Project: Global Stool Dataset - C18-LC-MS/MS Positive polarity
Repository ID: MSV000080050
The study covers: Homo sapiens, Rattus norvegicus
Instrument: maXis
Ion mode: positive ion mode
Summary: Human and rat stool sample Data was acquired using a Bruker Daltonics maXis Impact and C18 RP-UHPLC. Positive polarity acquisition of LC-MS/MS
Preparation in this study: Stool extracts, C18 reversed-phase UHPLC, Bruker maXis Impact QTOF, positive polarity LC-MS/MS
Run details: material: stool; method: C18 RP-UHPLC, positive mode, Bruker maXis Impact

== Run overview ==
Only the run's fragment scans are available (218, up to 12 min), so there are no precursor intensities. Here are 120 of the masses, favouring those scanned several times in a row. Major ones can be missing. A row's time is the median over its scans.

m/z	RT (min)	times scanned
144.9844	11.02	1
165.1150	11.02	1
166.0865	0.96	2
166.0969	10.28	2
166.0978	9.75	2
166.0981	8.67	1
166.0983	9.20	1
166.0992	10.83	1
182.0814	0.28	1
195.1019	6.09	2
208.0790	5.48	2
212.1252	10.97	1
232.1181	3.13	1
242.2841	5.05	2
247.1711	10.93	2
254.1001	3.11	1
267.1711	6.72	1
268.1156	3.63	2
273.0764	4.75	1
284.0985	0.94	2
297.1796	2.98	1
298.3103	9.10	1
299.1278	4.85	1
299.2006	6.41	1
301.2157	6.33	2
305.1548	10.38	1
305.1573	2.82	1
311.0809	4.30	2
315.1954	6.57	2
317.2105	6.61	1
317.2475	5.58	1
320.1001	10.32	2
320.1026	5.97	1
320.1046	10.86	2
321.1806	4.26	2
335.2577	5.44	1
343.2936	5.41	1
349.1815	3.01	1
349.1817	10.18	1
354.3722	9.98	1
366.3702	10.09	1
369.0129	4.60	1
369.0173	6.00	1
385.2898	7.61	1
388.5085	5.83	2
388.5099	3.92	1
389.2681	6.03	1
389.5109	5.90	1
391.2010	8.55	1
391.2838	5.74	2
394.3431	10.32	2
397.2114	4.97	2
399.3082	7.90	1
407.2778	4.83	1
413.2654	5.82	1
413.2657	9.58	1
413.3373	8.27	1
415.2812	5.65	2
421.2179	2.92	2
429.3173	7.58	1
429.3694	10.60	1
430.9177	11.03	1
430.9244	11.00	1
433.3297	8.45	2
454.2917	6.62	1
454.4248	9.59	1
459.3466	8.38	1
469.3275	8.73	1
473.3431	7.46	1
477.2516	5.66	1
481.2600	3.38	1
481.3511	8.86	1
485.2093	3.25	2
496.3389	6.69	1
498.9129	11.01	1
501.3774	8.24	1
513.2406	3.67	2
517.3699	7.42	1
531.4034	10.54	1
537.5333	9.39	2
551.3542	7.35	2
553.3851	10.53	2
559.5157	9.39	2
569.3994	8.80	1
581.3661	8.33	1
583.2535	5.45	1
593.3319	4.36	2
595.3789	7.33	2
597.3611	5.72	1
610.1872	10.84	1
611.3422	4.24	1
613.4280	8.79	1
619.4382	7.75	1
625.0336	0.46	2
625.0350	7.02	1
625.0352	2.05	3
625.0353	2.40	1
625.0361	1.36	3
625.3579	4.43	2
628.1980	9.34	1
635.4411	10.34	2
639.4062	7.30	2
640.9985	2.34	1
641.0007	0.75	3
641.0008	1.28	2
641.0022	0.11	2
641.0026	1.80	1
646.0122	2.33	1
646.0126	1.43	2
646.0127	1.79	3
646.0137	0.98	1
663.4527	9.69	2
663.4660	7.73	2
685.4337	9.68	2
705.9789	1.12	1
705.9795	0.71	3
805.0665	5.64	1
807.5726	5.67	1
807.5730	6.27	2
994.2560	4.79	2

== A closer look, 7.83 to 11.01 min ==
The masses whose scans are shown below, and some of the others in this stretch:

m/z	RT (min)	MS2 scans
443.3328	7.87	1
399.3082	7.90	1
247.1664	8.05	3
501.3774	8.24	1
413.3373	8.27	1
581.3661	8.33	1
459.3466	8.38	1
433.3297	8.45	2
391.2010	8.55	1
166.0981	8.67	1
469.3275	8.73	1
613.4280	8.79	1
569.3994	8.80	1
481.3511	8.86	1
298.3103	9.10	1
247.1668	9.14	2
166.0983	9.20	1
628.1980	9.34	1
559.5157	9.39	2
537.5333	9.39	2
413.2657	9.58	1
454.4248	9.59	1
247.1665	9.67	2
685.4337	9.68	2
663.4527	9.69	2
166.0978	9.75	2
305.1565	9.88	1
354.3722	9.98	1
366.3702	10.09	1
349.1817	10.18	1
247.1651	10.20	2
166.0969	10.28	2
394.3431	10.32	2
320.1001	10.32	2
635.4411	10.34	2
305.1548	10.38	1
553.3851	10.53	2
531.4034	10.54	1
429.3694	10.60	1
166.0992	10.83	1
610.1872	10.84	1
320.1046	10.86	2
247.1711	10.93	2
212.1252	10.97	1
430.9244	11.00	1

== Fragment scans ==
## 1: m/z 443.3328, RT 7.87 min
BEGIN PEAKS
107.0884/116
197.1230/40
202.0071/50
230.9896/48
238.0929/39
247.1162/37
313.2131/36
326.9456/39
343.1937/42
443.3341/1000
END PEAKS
Not annotated.

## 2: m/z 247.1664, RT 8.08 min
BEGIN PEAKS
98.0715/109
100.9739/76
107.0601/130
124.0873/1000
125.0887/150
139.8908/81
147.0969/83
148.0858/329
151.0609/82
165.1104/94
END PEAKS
Best ion formula, uncertain: C12H19N6+. This scan alone may not settle the call. (p = 0.89).
Peak formulas, by exact mass:
  98.0715 C4H8N3+ loss of C8H11N3
  107.0601 C6H7N2+ loss of C6H12N4
  124.0873 C6H10N3+ loss of C6H9N3
  148.0858 C8H10N3+ loss of C4H9N3

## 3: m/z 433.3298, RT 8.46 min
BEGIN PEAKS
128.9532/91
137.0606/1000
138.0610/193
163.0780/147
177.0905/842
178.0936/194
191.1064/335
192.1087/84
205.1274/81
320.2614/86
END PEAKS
Likely formula C27H44O4 ([M+H]+, ion C27H45O4+). (p = 0.81).
Peak formulas, by exact mass:
  137.0606 C8H9O2+
  177.0905 C11H13O2+
  191.1064 C12H15O2+
Possible structures for C27H44O4 [M+H]+ (probability):
  Cc1cc(O)cc2c1OC(C)(CCCC(C)CCCC(C)CCCC(C)C(=O)O)CC2 40%
  none of these 60%

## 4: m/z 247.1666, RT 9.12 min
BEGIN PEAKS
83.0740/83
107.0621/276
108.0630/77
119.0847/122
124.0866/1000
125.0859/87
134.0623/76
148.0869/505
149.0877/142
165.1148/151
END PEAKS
Best ion formula, uncertain: C12H19N6+. (p = 0.66).
Peak formulas, by exact mass:
  124.0866 C6H10N3+ loss of C6H9N3
  148.0869 C8H10N3+ loss of C4H9N3
  165.1148 C8H13N4+ loss of C4H6N2

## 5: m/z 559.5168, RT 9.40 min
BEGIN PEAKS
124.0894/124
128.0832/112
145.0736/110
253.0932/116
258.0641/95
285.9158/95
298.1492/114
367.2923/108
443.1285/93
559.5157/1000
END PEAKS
Best ion formula, uncertain: C34H68N2NaO2+. This ion alone may not settle the call.

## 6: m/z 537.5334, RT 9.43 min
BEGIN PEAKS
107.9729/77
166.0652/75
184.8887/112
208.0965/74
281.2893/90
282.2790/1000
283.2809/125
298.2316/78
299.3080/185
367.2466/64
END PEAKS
Best ion formula, uncertain: C34H69N2O2+. (p = 0.59). Class: Fatty Acyls.
Peak formulas, by exact mass:
  282.2790 C18H36NO+
  299.3080 C18H39N2O+
Possible structures for C34H68N2O2 [M+H]+ (probability):
  N-[2-(hexadecanoylamino)ethyl]hexadecanamide, CCCCCCCCCCCCCCCC(=O)NCCNC(=O)CCCCCCCCCCCCCCC 34%
  none of these 66%

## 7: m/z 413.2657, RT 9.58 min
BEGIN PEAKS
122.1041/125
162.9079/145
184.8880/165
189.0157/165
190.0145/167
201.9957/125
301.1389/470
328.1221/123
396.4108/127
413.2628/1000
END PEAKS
Best ion formula, uncertain: C24H38NaO4+.

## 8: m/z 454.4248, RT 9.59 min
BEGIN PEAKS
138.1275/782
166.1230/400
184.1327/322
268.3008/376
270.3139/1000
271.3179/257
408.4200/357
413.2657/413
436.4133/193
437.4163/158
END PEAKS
Tentatively 10-(octadecylamino)-10-oxodecanoic acid, CCCCCCCCCCCCCCCCCCNC(=O)CCCCCCCCC(=O)O or a related isomer (C28H55NO3, [M+H]+). (p = 0.63). Class: Fatty Acyls.
Peak formulas, by exact mass:
  138.1275 C9H16N+
  166.1230 C10H16NO+
  184.1327 C10H18NO2+
  268.3008 C18H38N+ loss of C10H18O3
  270.3139 C18H40N+ loss of C10H16O3
  408.4200 C27H54NO+ loss of CH2O2
  436.4133 C28H54NO2+ loss of H2O

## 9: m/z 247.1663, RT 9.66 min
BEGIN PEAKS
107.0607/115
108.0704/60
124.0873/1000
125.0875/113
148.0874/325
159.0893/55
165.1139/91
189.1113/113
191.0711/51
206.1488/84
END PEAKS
Composition C12H19N6+; not identified further. This scan alone may not settle the call. (p = 0.95).
Peak formulas, by exact mass:
  107.0607 C6H7N2+ loss of C6H12N4
  124.0873 C6H10N3+ loss of C6H9N3
  148.0874 C8H10N3+ loss of C4H9N3
  165.1139 C8H13N4+ loss of C4H6N2

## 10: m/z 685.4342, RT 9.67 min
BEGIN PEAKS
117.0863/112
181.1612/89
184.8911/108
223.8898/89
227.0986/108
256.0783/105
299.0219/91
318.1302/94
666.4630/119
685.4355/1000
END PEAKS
Composition C42H63NaO4P+; not identified further. This ion alone may not settle the call.

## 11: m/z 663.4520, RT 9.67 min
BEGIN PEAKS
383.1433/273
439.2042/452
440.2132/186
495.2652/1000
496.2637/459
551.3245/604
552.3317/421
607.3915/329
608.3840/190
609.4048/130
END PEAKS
Likely Tris(2,4-di-tert-butylphenyl)phosphate, CC(C)(C)c1ccc(OP(=O)(Oc2ccc(C(C)(C)C)cc2C(C)(C)C)Oc2ccc(C(C)(C)C)cc2C(C)(C)C)c(C(C)(C)C)c1 (C42H63O4P, [M+H]+). (p = 0.78).
Peak formulas, by exact mass:
  383.1433 C22H24O4P+
  439.2042 C26H32O4P+
  495.2652 C30H40O4P+ loss of C12H24
  551.3245 C34H48O4P+ loss of C8H16
  607.3915 C38H56O4P+ loss of C4H8
  609.4048 C38H58O4P+ loss of C4H6
Possible structures for C42H63O4P [M+H]+ (probability):
  Tris(2,4-di-tert-butylphenyl)phosphate, CC(C)(C)c1ccc(OP(=O)(Oc2ccc(C(C)(C)C)cc2C(C)(C)C)Oc2ccc(C(C)(C)C)cc2C(C)(C)C)c(C(C)(C)C)c1 78%
  none of these 22%

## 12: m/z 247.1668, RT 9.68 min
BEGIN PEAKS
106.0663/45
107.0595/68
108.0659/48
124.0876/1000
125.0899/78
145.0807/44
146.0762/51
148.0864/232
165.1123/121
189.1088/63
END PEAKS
Best ion formula, uncertain: C12H19N6+. (p = 0.74).
Peak formulas, by exact mass:
  106.0663 C7H8N+ loss of C5H11N5
  107.0595 C6H7N2+ loss of C6H12N4
  124.0876 C6H10N3+ loss of C6H9N3
  148.0864 C8H10N3+ loss of C4H9N3
  165.1123 C8H13N4+ loss of C4H6N2

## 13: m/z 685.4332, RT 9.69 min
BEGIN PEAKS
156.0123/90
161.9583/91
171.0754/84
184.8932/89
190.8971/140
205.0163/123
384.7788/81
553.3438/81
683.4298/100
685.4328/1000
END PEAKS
Comes out with scan 11, and the two masses fit one molecule, C42H63O4P, as [M+H]+ there and [M+Na]+ here. So this ion is probably C42H63NaO4P+.

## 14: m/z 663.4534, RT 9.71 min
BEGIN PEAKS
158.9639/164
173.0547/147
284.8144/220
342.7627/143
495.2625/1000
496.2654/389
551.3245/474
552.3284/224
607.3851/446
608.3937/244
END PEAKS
Tentatively Tris(2,4-di-tert-butylphenyl)phosphate, CC(C)(C)c1ccc(OP(=O)(Oc2ccc(C(C)(C)C)cc2C(C)(C)C)Oc2ccc(C(C)(C)C)cc2C(C)(C)C)c(C(C)(C)C)c1 or a related isomer (C42H63O4P, [M+H]+).

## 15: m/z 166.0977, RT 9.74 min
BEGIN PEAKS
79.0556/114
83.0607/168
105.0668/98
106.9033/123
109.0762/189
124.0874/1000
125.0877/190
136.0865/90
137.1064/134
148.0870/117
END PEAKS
Likely formula C8H11N3O ([M+H]+, ion C8H12N3O+). (p = 0.76).
Peak formulas, by exact mass:
  79.0556 C6H7+ loss of C2H5N3O
  83.0607 C4H7N2+ loss of C4H5NO
  109.0762 C6H9N2+ loss of C2H3NO
  124.0874 C6H10N3+ loss of C2H2O
  136.0865 C7H10N3+ loss of CH2O
  148.0870 C8H10N3+ loss of H2O
Possible structures for C8H11N3O [M+H]+ (probability):
  CC(=O)Nc1cc(C)cc(N)n1 (in silico) 6%
  CC(=O)Nc1ccc(C)c(N)n1 (in silico) 3%
  CC(=O)Nc1nc(N)ccc1C (in silico) 3%
  none of these 88%

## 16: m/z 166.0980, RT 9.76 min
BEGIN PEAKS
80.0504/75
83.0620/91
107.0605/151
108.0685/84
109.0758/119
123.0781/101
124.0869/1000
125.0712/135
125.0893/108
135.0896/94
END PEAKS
Likely formula C8H11N3O ([M+H]+, ion C8H12N3O+). This scan alone may not settle the call. (p = 0.70).
Peak formulas, by exact mass:
  80.0504 C5H6N+ loss of C3H6N2O
  107.0605 C6H7N2+ loss of C2H5NO
  109.0758 C6H9N2+ loss of C2H3NO
  124.0869 C6H10N3+ loss of C2H2O
  125.0712 C6H9N2O+ loss of C2H3N

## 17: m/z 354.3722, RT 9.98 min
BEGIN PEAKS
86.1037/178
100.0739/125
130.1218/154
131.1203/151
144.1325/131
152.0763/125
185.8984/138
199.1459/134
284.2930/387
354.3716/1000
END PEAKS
Best ion formula, uncertain: C23H48NO+. Some main peaks are unassigned, so the spectrum may be mixed.

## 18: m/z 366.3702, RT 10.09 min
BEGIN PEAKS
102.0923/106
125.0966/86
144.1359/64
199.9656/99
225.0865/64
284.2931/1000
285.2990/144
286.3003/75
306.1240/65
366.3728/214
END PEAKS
Best ion formula, uncertain: C24H48NO+. (p = 0.54).
Peak formulas, by exact mass:
  102.0923 C5H12NO+
  125.0966 C8H13O+
  284.2931 C18H38NO+ loss of C6H10
  366.3728 C24H48NO+ (precursor)

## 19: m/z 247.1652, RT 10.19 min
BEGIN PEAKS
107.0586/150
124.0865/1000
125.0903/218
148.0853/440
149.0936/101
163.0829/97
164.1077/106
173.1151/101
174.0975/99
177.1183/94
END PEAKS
Composition C12H19N6+; not identified further. This scan alone may not settle the call. (p = 0.90).
Peak formulas, by exact mass:
  124.0865 C6H10N3+ loss of C6H9N3

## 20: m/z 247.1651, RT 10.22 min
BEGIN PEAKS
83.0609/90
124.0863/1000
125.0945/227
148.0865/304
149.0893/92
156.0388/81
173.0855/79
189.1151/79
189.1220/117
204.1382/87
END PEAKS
Best ion formula, uncertain: C11H23N2O4+. Some main peaks are unassigned, so the spectrum may be mixed.

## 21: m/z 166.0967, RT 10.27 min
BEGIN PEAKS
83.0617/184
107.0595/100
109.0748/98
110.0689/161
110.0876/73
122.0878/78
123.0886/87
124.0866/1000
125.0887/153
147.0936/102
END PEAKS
Best ion formula, uncertain: C8H12N3O+. (p = 0.54).
Peak formulas, by exact mass:
  107.0595 C6H7N2+ loss of C2H5NO
  109.0748 C6H9N2+ loss of C2H3NO
  124.0866 C6H10N3+ loss of C2H2O
Possible structures for C8H11N3O [M+H]+ (probability):
  CC(=O)Nc1nc(N)ccc1C (in silico) 6%
  CC(=O)Nc1ccc(C)c(N)n1 (in silico) 3%
  CC(=O)Nc1cc(C)cc(N)n1 (in silico) 3%
  none of these 88%

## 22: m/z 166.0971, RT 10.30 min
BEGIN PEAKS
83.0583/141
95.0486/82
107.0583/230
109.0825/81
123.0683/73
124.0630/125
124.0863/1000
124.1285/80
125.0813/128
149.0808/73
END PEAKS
Likely formula C8H11N3O ([M+H]+, ion C8H12N3O+). (p = 0.80).
Peak formulas, by exact mass:
  95.0486 C6H7O+ loss of C2H5N3
  124.0863 C6H10N3+ loss of C2H2O
Possible structures for C8H11N3O [M+H]+ (probability):
  CC(=O)Nc1nc(N)ccc1C (in silico) 9%
  CC(=O)Nc1ccc(C)c(N)n1 (in silico) 4%
  CC(=O)Nc1cc(C)cc(N)n1 (in silico) 3%
  none of these 84%

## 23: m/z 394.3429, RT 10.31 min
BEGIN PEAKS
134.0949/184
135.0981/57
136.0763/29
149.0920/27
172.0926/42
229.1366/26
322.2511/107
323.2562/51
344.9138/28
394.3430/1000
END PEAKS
Composition C28H44N+; not identified further. This scan alone may not settle the call.

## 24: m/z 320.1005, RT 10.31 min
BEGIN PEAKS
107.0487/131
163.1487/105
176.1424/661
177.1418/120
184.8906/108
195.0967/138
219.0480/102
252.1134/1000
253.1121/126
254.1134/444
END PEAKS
Not annotated.

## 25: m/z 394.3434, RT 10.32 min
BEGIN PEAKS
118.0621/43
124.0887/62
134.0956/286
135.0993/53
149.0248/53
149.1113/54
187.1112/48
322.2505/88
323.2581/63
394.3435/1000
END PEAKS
Composition C28H44N+; not identified further. This scan alone may not settle the call.

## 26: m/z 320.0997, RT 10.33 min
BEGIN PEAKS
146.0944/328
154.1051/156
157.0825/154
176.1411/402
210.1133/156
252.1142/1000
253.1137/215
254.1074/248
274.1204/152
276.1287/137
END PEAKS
Unassigned.

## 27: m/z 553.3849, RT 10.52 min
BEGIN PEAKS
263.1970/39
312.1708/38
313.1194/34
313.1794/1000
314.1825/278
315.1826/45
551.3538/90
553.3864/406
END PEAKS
Tentatively vitamin e succinate, Cc1c(C)c2c(c(C)c1OC(=O)CCC(=O)O)CCC(C)(CCCC(C)CCCC(C)CCCC(C)C)O2 or a related isomer (C33H54O5, [M+Na]+). This scan alone may not settle the call. (p = 0.54)

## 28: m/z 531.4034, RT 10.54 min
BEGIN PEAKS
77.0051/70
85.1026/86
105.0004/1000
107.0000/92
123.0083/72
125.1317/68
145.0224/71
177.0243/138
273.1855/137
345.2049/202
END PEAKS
Appears at about the same time as scan 27, and together they fit one molecule, C33H54O5, as [M+Na]+ there and [M+H]+ here. From this scan alone: Likely formula C30H58O5S ([M+H]+, ion C30H59O5S+). (p = 0.92). Class: Carboxylic acids and derivatives. This scan alone may not settle the call.
Peak formulas, by exact mass:
  77.0051 C2H5OS+
  105.0004 C3H5O2S+
  125.1317 C9H17+
  273.1855 C18H25O2+
Possible structures for C30H58O5S [M+H]+ (probability):
  Didodecyl 3,3'-sulphinylbispropionate, CCCCCCCCCCCCOC(=O)CC[S+]([O-])CCC(=O)OCCCCCCCCCCCC 23%
  CCCCCCCCCCCCOC(=O)CCSCCC(=O)OCCCCCCC(O)CCCCC 13%
  CCCCCCCCCCCCOC(=O)CCSCC(O)C(=O)OCCCCCCCCCCCC 8%
  CCCCCCCCCCCCOC(=O)CCSCCC(OCCCCCCCCCCCC)=[O+][O-] 5%
  CCCCCCCCCCCCOC(=O)CCSCCC(=O)OCCCCCCCCCCCCO (in silico) 3%
  none of these 48%

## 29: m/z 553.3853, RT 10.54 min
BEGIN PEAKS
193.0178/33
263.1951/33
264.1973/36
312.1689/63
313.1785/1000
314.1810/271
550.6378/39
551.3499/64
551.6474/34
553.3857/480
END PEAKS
Best ion formula, uncertain: C30H58NaO5S+. (p = 0.71).
Peak formulas, by exact mass:
  313.1785 C15H30NaO3S+
  553.3857 C30H58NaO5S+ (precursor)
Possible structures for C30H58O5S [M+Na]+ (probability):
  Didodecyl 3,3'-sulphinylbispropionate, CCCCCCCCCCCCOC(=O)CC[S+]([O-])CCC(=O)OCCCCCCCCCCCC 37%
  none of these 63%

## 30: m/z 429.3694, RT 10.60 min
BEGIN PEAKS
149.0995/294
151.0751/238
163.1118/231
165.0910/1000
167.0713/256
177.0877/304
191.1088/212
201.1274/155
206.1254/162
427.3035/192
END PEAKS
Best ion formula, uncertain: C29H49O2+. The call may need more than this one scan. Some main peaks are unassigned, so the spectrum may be mixed.

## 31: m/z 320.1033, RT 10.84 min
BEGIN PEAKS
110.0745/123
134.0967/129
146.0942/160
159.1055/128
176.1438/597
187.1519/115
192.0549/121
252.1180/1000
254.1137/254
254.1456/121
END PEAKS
By mass alone: 134.0967 C9H12N+.

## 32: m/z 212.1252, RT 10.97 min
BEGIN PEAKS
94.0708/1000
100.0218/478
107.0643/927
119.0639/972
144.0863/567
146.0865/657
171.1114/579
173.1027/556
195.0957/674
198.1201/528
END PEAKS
Not annotated.

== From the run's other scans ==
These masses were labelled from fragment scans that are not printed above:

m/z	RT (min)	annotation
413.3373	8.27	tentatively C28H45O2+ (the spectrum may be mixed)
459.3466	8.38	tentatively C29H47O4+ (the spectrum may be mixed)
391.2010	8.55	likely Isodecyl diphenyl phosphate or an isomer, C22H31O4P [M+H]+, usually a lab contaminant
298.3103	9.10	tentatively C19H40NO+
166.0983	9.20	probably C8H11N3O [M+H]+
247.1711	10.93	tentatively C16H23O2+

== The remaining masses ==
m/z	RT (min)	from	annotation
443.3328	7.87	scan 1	unlabelled
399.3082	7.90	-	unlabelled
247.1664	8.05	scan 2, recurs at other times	tentatively C12H19N6+ (perhaps background, or a peak's tail)
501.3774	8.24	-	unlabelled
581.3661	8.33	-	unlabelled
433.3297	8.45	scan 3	probably C27H44O4 [M+H]+
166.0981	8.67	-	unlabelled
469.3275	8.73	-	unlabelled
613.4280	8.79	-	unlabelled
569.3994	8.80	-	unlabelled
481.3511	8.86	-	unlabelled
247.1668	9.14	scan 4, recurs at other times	tentatively C12H19N6+ (perhaps background, or a peak's tail)
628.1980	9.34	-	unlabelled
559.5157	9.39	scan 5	tentatively C34H68N2NaO2+
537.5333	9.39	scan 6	tentatively C34H69N2O2+
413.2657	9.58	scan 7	tentatively C24H38NaO4+
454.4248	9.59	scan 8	tentatively 10-(octadecylamino)-10-oxodecanoic acid or an isomer, C28H55NO3 [M+H]+, usually a lab contaminant
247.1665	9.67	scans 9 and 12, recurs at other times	probably C12H19N6+ (perhaps background, or a peak's tail)
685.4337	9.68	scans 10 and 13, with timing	probably [M+Na]+ of the molecule that gives 663.4527 (likely Tris(2,4-di-tert-butylphenyl)phosphate), usually a lab contaminant
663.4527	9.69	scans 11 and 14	likely Tris(2,4-di-tert-butylphenyl)phosphate, C42H63O4P [M+H]+, usually a lab contaminant
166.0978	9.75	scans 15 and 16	probably C8H11N3O [M+H]+
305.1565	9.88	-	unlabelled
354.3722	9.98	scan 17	tentatively C23H48NO+ (the spectrum may be mixed)
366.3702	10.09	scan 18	tentatively C24H48NO+
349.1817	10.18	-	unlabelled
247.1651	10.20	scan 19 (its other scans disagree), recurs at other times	probably C12H19N6+ (perhaps background, or a peak's tail)
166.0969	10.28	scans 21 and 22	probably C8H11N3O [M+H]+
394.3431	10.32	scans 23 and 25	probably C28H44N+
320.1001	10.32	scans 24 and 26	unlabelled
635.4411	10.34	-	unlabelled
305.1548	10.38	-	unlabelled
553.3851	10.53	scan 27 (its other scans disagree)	tentatively vitamin e succinate or an isomer, C33H54O5 [M+Na]+
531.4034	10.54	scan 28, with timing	probably C30H58O5S [M+H]+, though it may just be [M+H]+ of the molecule that gives 553.3851 (tentatively vitamin e succinate or an isomer)
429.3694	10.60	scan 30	tentatively C29H49O2+ (the spectrum may be mixed)
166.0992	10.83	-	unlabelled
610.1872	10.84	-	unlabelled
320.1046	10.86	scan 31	unlabelled
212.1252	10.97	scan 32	unlabelled
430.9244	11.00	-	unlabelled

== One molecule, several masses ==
- At 9.69 min, 2 masses probably come from one molecule, likely Tris(2,4-di-tert-butylphenyl)phosphate (C42H63O4P), usually a lab contaminant: 663.4527 [M+H]+ and 685.4337 [M+Na]+.